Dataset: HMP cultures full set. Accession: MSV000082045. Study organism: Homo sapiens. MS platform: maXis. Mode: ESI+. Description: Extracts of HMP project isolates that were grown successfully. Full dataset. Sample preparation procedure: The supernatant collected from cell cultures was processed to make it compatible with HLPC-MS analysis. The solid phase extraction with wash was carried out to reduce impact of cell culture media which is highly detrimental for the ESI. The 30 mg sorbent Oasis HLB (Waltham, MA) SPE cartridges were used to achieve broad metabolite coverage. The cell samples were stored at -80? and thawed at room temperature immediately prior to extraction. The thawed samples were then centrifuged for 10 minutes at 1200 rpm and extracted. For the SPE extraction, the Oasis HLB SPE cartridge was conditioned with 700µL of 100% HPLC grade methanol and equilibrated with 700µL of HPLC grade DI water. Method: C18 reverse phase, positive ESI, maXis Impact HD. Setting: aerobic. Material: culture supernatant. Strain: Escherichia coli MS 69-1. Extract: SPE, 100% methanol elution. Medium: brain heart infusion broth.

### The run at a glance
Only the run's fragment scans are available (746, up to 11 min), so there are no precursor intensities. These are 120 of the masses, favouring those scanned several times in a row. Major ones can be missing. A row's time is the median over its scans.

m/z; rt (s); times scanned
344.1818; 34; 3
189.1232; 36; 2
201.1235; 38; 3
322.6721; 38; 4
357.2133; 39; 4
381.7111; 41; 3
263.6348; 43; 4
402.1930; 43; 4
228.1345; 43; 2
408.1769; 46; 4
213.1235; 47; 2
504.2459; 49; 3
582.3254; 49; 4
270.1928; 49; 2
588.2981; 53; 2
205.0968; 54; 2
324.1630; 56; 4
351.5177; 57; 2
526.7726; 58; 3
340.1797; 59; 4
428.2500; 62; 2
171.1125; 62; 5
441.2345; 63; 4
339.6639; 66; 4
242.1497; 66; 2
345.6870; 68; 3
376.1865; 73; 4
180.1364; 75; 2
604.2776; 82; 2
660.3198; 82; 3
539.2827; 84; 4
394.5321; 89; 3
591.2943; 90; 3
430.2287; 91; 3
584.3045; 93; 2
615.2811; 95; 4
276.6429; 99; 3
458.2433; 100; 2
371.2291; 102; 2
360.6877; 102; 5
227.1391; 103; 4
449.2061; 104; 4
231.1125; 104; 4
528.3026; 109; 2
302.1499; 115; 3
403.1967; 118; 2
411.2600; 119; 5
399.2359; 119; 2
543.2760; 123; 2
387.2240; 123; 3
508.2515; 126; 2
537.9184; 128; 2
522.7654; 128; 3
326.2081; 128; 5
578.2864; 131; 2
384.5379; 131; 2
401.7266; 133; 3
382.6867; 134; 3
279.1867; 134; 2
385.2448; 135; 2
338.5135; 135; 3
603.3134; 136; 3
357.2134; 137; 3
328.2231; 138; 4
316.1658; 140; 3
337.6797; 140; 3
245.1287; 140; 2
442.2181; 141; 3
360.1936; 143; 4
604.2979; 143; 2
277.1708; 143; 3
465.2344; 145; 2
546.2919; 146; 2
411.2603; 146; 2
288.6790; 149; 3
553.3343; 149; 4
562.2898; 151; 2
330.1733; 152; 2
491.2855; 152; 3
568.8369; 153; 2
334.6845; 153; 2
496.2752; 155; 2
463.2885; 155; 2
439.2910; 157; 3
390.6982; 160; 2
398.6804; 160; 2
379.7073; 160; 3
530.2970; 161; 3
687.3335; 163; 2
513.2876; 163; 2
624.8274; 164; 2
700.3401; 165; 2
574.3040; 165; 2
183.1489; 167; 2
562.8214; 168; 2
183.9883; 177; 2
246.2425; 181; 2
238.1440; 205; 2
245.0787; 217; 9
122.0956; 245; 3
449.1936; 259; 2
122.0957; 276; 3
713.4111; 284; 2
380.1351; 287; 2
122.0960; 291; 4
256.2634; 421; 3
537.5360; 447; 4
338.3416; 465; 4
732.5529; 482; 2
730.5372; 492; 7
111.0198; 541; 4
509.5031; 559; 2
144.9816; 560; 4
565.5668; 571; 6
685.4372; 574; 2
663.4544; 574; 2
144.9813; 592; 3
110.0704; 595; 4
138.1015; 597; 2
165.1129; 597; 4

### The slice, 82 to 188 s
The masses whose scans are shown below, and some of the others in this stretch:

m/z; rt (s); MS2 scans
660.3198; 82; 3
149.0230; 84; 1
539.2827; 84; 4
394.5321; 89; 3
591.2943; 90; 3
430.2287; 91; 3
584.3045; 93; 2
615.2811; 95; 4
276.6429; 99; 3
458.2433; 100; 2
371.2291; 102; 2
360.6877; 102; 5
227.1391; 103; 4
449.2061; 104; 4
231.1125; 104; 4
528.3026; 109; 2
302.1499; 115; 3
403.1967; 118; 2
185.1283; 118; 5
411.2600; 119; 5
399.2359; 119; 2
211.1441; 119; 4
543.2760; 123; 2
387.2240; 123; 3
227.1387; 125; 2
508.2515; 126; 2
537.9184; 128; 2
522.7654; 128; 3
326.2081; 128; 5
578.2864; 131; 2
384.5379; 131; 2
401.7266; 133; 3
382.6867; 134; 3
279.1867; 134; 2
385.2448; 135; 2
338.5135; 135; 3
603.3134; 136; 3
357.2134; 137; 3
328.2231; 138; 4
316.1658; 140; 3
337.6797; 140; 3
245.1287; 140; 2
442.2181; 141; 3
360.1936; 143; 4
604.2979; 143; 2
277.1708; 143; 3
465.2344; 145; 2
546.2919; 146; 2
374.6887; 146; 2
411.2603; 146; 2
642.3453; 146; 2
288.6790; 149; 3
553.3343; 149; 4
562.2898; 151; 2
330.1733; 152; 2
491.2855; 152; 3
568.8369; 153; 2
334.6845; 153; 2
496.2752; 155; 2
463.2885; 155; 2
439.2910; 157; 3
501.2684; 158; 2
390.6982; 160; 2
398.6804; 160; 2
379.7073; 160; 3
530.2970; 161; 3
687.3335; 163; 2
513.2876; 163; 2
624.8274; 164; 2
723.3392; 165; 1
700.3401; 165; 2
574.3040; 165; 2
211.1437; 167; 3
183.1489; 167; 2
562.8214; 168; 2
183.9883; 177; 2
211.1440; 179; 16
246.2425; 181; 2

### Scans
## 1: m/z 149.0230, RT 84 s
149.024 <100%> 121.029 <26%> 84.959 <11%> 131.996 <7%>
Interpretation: Tentative composition C8H5O3+.
Annotated peaks: 149.024: C8H5O3+ (precursor); 121.029: C7H5O2+ (loss of CO)

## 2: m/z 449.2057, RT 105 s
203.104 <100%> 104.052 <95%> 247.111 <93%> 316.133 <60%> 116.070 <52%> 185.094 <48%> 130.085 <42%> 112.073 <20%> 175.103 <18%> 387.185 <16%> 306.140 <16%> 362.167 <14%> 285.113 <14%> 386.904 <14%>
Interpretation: Likely formula C18H32N4O7S ([M+H]+, ion C18H33N4O7S+).
Annotated peaks: 387.185: C16H27N4O7+ (loss of C2H6S); 247.111: C10H19N2O3S+; 203.104: C11H13N3O+•; 185.094: C11H11N3+•; 116.070: C5H10NO2+; 104.052: C4H10NS+
Possible structures for C18H32N4O7S [M+H]+ (probability): CSCCC(NC(=O)C(NC(=O)C(N)C(C)O)C(C)O)C(=O)N1CCCC1C(=O)O, p=38%; other, p=62%

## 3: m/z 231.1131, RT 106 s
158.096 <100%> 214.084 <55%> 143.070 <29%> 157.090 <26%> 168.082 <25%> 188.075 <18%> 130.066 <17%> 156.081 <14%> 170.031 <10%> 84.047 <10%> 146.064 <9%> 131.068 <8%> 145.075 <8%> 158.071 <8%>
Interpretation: The ion is C13H15N2O2+. This scan alone may not settle the call.

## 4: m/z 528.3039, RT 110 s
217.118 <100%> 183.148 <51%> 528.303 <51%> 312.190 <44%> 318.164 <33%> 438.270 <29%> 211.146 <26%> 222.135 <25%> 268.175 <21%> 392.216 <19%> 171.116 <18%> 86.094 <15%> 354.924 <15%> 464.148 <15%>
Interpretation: Likely formula C24H41N5O8 ([M+H]+, ion C24H42N5O8+). This scan alone may not settle the call.
Annotated peaks: 528.303: C24H42N5O8+ (precursor); 438.270: C21H36N5O5+ (loss of C3H6O3); 392.216: C20H30N3O5+; 318.164: C13H24N3O6+; 312.190: C15H26N3O4+; 222.135: C10H16N5O+; 217.118: C9H17N2O4+; 183.148: C10H19N2O+; 171.116: C13H15+

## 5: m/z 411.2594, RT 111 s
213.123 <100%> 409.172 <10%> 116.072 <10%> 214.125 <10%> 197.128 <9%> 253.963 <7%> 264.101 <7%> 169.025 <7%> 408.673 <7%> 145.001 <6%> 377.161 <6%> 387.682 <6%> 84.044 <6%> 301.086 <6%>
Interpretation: Tentative composition C20H35N4O5+.
Annotated peaks: 213.123: C10H17N2O3+; 197.128: C10H17N2O2+; 169.025: C6H5N2O4+; 84.044: C4H6NO+
Possible structures for C20H34N4O5 [M+H]+ (probability): CC(C)C(N)C(=O)NC(C(=O)N1CCCC1C(=O)N1CCCC1C(=O)O)C(C)C, p=18%; other, p=82%

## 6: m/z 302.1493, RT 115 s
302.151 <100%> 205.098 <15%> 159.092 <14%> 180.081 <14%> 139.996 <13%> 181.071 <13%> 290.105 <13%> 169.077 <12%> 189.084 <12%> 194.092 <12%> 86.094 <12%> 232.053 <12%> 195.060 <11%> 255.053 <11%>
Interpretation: The ion is C16H20N3O3+. This scan alone may not settle the call.

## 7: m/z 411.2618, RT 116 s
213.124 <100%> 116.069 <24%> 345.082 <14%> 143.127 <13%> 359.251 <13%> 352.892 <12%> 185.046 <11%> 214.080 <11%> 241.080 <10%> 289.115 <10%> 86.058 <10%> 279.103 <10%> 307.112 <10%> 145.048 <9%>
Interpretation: [M+H]+ of C20H34N4O5; a weak lead is CC(C)C(N)C(=O)NC(C(=O)N1CCCC1C(=O)N1CCCC1C(=O)O)C(C)C or something close to it. This scan alone may not settle the call.
Annotated peaks: 241.080: C10H13N2O5+; 213.124: C10H17N2O3+; 145.048: C6H9O4+

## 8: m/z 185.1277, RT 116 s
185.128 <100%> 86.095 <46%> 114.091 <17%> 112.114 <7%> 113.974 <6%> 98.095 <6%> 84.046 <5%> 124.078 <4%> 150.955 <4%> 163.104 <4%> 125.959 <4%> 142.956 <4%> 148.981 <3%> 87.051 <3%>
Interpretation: Tentative composition C9H17N2O2+.

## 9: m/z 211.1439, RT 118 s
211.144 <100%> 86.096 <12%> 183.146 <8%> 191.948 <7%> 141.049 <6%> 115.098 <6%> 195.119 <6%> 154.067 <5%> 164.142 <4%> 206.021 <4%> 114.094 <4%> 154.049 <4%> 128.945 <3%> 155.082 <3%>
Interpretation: Likely formula C11H18N2O2 ([M+H]+, ion C11H19N2O2+).

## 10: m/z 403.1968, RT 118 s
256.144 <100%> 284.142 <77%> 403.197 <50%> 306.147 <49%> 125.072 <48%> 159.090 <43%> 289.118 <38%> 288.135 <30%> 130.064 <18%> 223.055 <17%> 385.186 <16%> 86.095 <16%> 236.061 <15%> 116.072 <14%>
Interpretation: Likely formula C20H26N4O5 ([M+H]+, ion C20H27N4O5+).
Annotated peaks: 403.197: C20H27N4O5+ (precursor); 385.186: C20H25N4O4+ (loss of H2O); 289.118: C15H17N2O4+; 284.142: C18H20O3+•; 256.144: C15H18N3O+; 130.064: C9H8N+; 125.072: C6H9N2O+; 86.095: C5H12N+
Possible structures for C20H26N4O5 [M+H]+ (probability): CC(O)C(NC(=O)C(Cc1c[nH]c2ccccc12)NC(=O)C1CCCN1)C(=O)O, p=45%; CC(O)C(NC(=O)C1CCCN1C(=O)C(N)Cc1c[nH]c2ccccc12)C(=O)O, p=12%; CCOC(=O)CNC(=O)C(Cc1c[nH]c2ccccc12)NC(=O)C(C)NC(C)=O, p=3%; other, p=40%

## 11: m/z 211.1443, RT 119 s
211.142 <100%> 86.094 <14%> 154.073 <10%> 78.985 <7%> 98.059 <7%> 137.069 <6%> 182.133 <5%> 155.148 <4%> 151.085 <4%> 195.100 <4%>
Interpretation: Tentative composition C11H19N2O2+.

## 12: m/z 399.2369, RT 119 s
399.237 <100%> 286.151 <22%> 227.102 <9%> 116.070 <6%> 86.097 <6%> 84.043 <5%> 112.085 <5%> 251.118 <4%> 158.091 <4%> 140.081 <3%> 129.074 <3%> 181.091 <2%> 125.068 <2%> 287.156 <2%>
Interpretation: Tentative composition C17H31N6O5+. This scan alone may not settle the call.
Annotated peaks: 399.237: C17H31N6O5+ (precursor); 286.151: C11H20N5O4+; 227.102: C10H15N2O4+; 158.091: C6H12N3O2+; 140.081: C6H10N3O+; 116.070: C5H10NO2+; 112.085: C5H10N3+; 86.097: C5H12N+

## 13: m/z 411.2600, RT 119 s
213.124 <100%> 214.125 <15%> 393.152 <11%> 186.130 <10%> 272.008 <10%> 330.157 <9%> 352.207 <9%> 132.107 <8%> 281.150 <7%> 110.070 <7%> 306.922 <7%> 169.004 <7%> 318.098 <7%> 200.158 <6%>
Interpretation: Tentative composition C20H35N4O5+.
Annotated peaks: 281.150: C14H21N2O4+; 213.124: C10H17N2O3+; 110.070: C5H8N3+
Possible structures for C20H34N4O5 [M+H]+ (probability): CC(C)C(N)C(=O)NC(C(=O)N1CCCC1C(=O)N1CCCC1C(=O)O)C(C)C, p=20%; other, p=80%

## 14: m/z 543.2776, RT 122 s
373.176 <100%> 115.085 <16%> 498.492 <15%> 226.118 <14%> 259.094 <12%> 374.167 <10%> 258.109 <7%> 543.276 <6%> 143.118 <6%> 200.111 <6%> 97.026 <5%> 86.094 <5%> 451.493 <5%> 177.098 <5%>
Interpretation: Likely formula C23H38N6O9 ([M+H]+, ion C23H39N6O9+). This scan alone may not settle the call.
Annotated peaks: 543.276: C23H39N6O9+ (precursor); 374.167: C14H24N5O7+; 373.176: C20H25N2O5+; 258.109: C10H16N3O5+; 226.118: C10H16N3O3+; 177.098: C5H13N4O3+; 143.118: C7H15N2O+

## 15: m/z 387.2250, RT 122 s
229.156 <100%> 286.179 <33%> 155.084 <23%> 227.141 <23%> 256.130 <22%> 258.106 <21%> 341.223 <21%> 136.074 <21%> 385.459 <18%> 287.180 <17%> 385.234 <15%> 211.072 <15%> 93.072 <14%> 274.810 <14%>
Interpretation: Likely formula C17H30N4O6 ([M+H]+, ion C17H31N4O6+). This scan alone may not settle the call.
Annotated peaks: 258.106: C10H16N3O5+; 229.156: C14H19N3+•; 227.141: C14H17N3+•; 211.072: C9H11N2O4+; 155.084: C12H11+; 136.074: C8H10NO+
Possible structures for C17H30N4O6 [M+H]+ (probability): CCC(C)C(NC(=O)C1CCCN1C(=O)CNC(=O)C(N)C(C)O)C(=O)O (in silico), p=7%; CC(C)CC(NC(=O)C1CCCN1C(=O)CNC(=O)C(N)C(C)O)C(=O)O (in silico), p=6%; other, p=87%

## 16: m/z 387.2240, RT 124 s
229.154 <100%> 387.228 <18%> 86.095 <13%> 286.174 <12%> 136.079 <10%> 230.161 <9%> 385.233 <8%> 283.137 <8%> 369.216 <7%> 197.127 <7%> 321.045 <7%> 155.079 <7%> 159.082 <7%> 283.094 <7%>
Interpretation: Likely formula C17H30N4O6 ([M+H]+, ion C17H31N4O6+).
Annotated peaks: 286.174: C13H24N3O4+; 283.137: C12H19N4O4+; 229.154: C11H21N2O3+; 197.127: C10H17N2O2+; 86.095: C5H12N+

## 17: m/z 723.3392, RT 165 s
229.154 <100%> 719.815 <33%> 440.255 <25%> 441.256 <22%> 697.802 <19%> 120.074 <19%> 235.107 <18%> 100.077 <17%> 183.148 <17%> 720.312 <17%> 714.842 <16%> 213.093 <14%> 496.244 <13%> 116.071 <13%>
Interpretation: Fragments with one fitting formula: 116.071 C5H10NO2+, 100.077 C5H10NO+.

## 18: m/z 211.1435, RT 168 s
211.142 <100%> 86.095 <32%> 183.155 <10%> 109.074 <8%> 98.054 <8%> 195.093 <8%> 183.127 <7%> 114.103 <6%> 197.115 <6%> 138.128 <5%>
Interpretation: The ion is C11H19N2O2+. This scan alone may not settle the call.

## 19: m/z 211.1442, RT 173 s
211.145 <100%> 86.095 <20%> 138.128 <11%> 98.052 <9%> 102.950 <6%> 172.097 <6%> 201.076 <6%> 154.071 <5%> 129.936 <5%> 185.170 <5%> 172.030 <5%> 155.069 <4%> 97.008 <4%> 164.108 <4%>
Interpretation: Tentative composition C11H19N2O2+.

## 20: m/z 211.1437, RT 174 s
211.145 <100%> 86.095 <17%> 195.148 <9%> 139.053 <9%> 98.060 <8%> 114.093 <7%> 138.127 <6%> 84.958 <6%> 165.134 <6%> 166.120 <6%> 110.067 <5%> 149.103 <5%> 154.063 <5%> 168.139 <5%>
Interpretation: The ion is C11H19N2O2+.

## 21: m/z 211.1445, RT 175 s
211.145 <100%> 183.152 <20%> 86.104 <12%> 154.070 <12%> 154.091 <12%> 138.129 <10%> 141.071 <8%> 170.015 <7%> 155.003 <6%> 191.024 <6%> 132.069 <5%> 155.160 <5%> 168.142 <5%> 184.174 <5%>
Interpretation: The ion is C11H19N2O2+. This scan alone may not settle the call.

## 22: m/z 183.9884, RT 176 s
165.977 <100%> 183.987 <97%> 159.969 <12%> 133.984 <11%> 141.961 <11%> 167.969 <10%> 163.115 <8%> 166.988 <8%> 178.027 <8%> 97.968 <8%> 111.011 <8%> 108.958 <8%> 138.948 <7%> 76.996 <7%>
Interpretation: Tentative composition C7H6NOS2+.
Annotated peaks: 183.987: C7H6NOS2+ (precursor); 167.969: C7H4OS2+•; 165.977: C7H4NS2+ (loss of H2O)
Possible structures for C7H5NOS2 [M+H]+ (probability): 2-hydroxysulfanyl-1,3-benzothiazole, OSc1nc2ccccc2s1, p=13%; 1,3-benzoxazole-5,7-dithiol, Sc1cc(S)c2ocnc2c1, p=3%; other, p=84%

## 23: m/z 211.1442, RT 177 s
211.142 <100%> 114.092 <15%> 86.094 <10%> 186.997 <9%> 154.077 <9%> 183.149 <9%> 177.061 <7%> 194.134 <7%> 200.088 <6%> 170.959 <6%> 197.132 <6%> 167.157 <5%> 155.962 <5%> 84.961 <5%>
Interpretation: The ion is C11H19N2O2+.

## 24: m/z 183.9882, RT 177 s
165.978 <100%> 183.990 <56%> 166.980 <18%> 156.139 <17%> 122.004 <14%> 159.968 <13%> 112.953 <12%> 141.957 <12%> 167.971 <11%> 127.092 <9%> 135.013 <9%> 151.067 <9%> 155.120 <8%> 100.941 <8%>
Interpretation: Mass differences fit H2O to 165.978.

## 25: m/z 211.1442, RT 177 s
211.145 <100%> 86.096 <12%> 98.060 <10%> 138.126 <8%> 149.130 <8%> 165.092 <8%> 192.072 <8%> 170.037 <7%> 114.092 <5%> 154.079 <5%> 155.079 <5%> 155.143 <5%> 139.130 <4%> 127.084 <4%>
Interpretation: [M+H]+ of C11H18N2O2; a weak lead is Cyclo(proline-leucine), CC(C)CC1NC(=O)C2CCCN2C1=O or something close to it.

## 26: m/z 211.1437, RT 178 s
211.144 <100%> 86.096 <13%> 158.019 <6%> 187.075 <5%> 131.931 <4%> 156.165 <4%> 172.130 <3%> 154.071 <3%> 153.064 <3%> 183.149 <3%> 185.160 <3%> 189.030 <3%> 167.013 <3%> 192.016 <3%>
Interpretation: Likely formula C11H18N2O2 ([M+H]+, ion C11H19N2O2+).

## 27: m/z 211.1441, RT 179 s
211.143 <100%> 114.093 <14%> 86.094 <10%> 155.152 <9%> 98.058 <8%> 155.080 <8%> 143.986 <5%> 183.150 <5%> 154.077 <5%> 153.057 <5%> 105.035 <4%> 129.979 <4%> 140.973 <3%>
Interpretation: The ion is C11H19N2O2+.

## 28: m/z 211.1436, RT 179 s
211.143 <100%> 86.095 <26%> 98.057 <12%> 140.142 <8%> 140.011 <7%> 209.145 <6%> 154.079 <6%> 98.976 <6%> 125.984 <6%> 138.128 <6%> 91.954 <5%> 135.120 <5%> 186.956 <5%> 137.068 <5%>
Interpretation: Likely formula C11H18N2O2 ([M+H]+, ion C11H19N2O2+).

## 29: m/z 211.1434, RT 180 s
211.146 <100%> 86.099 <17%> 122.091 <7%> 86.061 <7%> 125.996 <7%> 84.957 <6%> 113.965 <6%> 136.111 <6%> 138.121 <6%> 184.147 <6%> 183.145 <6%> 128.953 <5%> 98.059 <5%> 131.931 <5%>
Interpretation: Mass differences fit C2H5NO2 to 136.111. Fragments with one fitting formula: 86.061 C4H8NO+.

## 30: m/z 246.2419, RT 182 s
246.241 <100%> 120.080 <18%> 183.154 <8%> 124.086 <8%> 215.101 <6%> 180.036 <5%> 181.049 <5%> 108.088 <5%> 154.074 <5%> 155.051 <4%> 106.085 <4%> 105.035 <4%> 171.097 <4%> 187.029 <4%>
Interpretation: Tentative composition C14H32NO2+.

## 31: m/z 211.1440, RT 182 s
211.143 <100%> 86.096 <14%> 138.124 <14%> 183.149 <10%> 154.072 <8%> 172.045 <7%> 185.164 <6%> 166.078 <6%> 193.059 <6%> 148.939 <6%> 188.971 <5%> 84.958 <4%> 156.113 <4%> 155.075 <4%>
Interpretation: Likely formula C11H18N2O2 ([M+H]+, ion C11H19N2O2+).

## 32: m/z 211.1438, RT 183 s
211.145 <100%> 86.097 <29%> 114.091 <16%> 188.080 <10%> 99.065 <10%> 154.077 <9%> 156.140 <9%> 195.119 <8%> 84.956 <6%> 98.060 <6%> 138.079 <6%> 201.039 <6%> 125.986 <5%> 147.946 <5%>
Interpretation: Fragments with one fitting formula: 98.060 C5H8NO+, 86.097 C5H12N+. Often a marker: 86.097 (leucine or isoleucine immonium); isomers are possible.

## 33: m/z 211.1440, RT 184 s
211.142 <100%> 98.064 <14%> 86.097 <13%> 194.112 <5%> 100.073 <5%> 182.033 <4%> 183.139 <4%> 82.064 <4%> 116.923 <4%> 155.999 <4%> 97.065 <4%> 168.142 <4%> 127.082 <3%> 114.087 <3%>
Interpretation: Likely formula C11H18N2O2 ([M+H]+, ion C11H19N2O2+).

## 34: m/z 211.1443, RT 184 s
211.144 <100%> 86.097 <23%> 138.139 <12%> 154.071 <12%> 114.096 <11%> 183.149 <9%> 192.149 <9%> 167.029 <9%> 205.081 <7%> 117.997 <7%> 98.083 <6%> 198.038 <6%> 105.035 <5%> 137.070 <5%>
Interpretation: Likely formula C11H18N2O2 ([M+H]+, ion C11H19N2O2+).

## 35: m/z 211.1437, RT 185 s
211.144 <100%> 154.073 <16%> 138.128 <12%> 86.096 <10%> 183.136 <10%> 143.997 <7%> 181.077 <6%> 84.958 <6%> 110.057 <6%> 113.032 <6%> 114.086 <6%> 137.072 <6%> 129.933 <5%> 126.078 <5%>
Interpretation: [M+H]+ of C11H18N2O2; a weak lead is Cyclo(proline-leucine), CC(C)CC1NC(=O)C2CCCN2C1=O or something close to it.

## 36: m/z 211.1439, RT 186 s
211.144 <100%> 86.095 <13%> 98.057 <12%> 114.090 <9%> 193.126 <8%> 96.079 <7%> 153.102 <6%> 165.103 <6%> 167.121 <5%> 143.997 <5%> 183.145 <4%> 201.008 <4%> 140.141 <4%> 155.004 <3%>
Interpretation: Likely formula C11H18N2O2 ([M+H]+, ion C11H19N2O2+).

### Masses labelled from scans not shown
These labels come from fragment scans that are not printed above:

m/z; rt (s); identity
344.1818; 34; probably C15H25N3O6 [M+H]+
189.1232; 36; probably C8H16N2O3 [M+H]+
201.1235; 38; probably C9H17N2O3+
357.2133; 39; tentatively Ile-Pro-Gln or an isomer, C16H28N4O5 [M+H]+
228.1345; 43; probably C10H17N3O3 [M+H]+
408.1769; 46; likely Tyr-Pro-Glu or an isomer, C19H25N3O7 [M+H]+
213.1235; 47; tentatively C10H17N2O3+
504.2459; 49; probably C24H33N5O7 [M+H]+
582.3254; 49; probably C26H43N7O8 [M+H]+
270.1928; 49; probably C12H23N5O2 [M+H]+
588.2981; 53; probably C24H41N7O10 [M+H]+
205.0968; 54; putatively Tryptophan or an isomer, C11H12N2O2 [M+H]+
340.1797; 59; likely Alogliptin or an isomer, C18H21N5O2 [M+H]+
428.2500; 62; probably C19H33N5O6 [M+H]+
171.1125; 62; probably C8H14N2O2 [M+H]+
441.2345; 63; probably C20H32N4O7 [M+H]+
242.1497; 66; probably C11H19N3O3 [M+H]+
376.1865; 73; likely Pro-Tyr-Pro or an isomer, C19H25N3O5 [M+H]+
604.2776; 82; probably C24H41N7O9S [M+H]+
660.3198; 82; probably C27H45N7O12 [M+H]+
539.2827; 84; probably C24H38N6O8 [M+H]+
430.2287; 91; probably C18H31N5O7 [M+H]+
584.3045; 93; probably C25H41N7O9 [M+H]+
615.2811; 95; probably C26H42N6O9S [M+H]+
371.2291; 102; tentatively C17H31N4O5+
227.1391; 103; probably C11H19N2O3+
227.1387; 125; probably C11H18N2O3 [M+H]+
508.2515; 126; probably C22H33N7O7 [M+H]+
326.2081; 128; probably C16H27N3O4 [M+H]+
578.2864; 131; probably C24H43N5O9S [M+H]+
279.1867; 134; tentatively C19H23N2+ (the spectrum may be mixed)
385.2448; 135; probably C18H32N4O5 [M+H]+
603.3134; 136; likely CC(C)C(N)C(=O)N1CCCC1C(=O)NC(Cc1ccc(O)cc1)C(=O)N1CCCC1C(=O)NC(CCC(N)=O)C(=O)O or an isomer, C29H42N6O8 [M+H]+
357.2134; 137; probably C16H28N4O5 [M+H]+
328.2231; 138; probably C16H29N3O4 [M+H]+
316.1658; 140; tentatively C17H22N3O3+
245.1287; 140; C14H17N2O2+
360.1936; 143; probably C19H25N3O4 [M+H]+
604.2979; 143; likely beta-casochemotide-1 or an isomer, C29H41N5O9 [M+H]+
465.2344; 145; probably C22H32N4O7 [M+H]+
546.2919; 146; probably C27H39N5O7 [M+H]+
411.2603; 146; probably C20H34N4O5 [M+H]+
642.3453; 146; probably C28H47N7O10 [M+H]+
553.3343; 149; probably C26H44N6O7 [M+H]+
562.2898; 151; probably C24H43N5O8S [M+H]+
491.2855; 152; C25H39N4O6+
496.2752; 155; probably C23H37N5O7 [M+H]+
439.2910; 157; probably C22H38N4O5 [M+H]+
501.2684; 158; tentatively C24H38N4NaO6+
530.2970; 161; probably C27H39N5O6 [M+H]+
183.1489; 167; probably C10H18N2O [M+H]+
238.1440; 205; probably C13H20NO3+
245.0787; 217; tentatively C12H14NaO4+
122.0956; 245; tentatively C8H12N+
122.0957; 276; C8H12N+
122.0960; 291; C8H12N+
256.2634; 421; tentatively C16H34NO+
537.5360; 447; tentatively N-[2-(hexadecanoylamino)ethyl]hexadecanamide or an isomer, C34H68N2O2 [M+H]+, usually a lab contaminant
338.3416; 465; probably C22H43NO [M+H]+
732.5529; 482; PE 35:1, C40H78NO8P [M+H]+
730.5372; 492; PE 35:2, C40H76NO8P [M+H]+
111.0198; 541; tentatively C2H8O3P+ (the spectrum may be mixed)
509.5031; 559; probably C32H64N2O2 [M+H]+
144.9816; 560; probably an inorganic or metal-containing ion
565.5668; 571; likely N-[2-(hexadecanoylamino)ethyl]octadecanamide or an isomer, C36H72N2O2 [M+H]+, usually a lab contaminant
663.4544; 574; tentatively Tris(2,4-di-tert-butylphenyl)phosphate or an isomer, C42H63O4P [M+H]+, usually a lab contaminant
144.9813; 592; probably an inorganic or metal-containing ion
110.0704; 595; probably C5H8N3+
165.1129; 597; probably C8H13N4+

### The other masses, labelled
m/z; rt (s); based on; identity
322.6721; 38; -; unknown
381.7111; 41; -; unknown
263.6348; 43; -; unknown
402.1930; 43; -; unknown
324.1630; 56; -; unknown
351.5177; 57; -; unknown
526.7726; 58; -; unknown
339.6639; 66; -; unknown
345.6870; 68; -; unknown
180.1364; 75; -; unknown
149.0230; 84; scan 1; tentatively C8H5O3+
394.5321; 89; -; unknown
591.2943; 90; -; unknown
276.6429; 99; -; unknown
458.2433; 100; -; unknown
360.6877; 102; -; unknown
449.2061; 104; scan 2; probably C18H32N4O7S [M+H]+
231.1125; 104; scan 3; probably C13H15N2O2+
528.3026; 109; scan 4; probably C24H41N5O8 [M+H]+
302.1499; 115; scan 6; probably C16H20N3O3+
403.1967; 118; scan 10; probably C20H26N4O5 [M+H]+
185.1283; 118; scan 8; tentatively C9H17N2O2+
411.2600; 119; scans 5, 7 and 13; tentatively CC(C)C(N)C(=O)NC(C(=O)N1CCCC1C(=O)N1CCCC1C(=O)O)C(C)C or an isomer, C20H34N4O5 [M+H]+
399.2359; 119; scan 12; tentatively C17H31N6O5+
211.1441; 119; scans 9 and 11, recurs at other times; probably C11H18N2O2 [M+H]+ (perhaps background, or a peak's tail)
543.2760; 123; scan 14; probably C23H38N6O9 [M+H]+
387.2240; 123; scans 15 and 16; probably C17H30N4O6 [M+H]+
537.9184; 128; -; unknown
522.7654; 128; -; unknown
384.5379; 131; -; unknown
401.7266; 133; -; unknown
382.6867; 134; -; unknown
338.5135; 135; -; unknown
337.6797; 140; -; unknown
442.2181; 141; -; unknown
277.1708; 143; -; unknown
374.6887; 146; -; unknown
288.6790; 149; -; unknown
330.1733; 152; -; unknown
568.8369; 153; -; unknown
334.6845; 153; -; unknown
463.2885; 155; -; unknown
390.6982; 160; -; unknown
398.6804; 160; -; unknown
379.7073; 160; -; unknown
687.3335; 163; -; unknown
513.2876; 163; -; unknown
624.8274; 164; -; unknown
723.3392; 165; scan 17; unknown
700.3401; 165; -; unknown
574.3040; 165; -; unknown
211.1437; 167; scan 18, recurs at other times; probably C11H19N2O2+ (perhaps background, or a peak's tail)
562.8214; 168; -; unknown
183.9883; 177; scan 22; tentatively C7H6NOS2+
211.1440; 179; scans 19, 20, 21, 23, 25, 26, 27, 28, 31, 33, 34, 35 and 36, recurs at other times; tentatively Cyclo(proline-leucine) or an isomer, C11H18N2O2 [M+H]+ (perhaps background, or a peak's tail)
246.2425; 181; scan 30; tentatively C14H32NO2+
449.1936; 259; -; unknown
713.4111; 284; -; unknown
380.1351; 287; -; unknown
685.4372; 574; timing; probably [M+Na]+ of the molecule that gives 663.4544 (tentatively Tris(2,4-di-tert-butylphenyl)phosphate or an isomer), usually a lab contaminant
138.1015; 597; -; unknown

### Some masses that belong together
- At 574 s, 2 masses probably come from one molecule, tentatively Tris(2,4-di-tert-butylphenyl)phosphate or an isomer (C42H63O4P), usually a lab contaminant: 663.4544 [M+H]+ and 685.4372 [M+Na]+.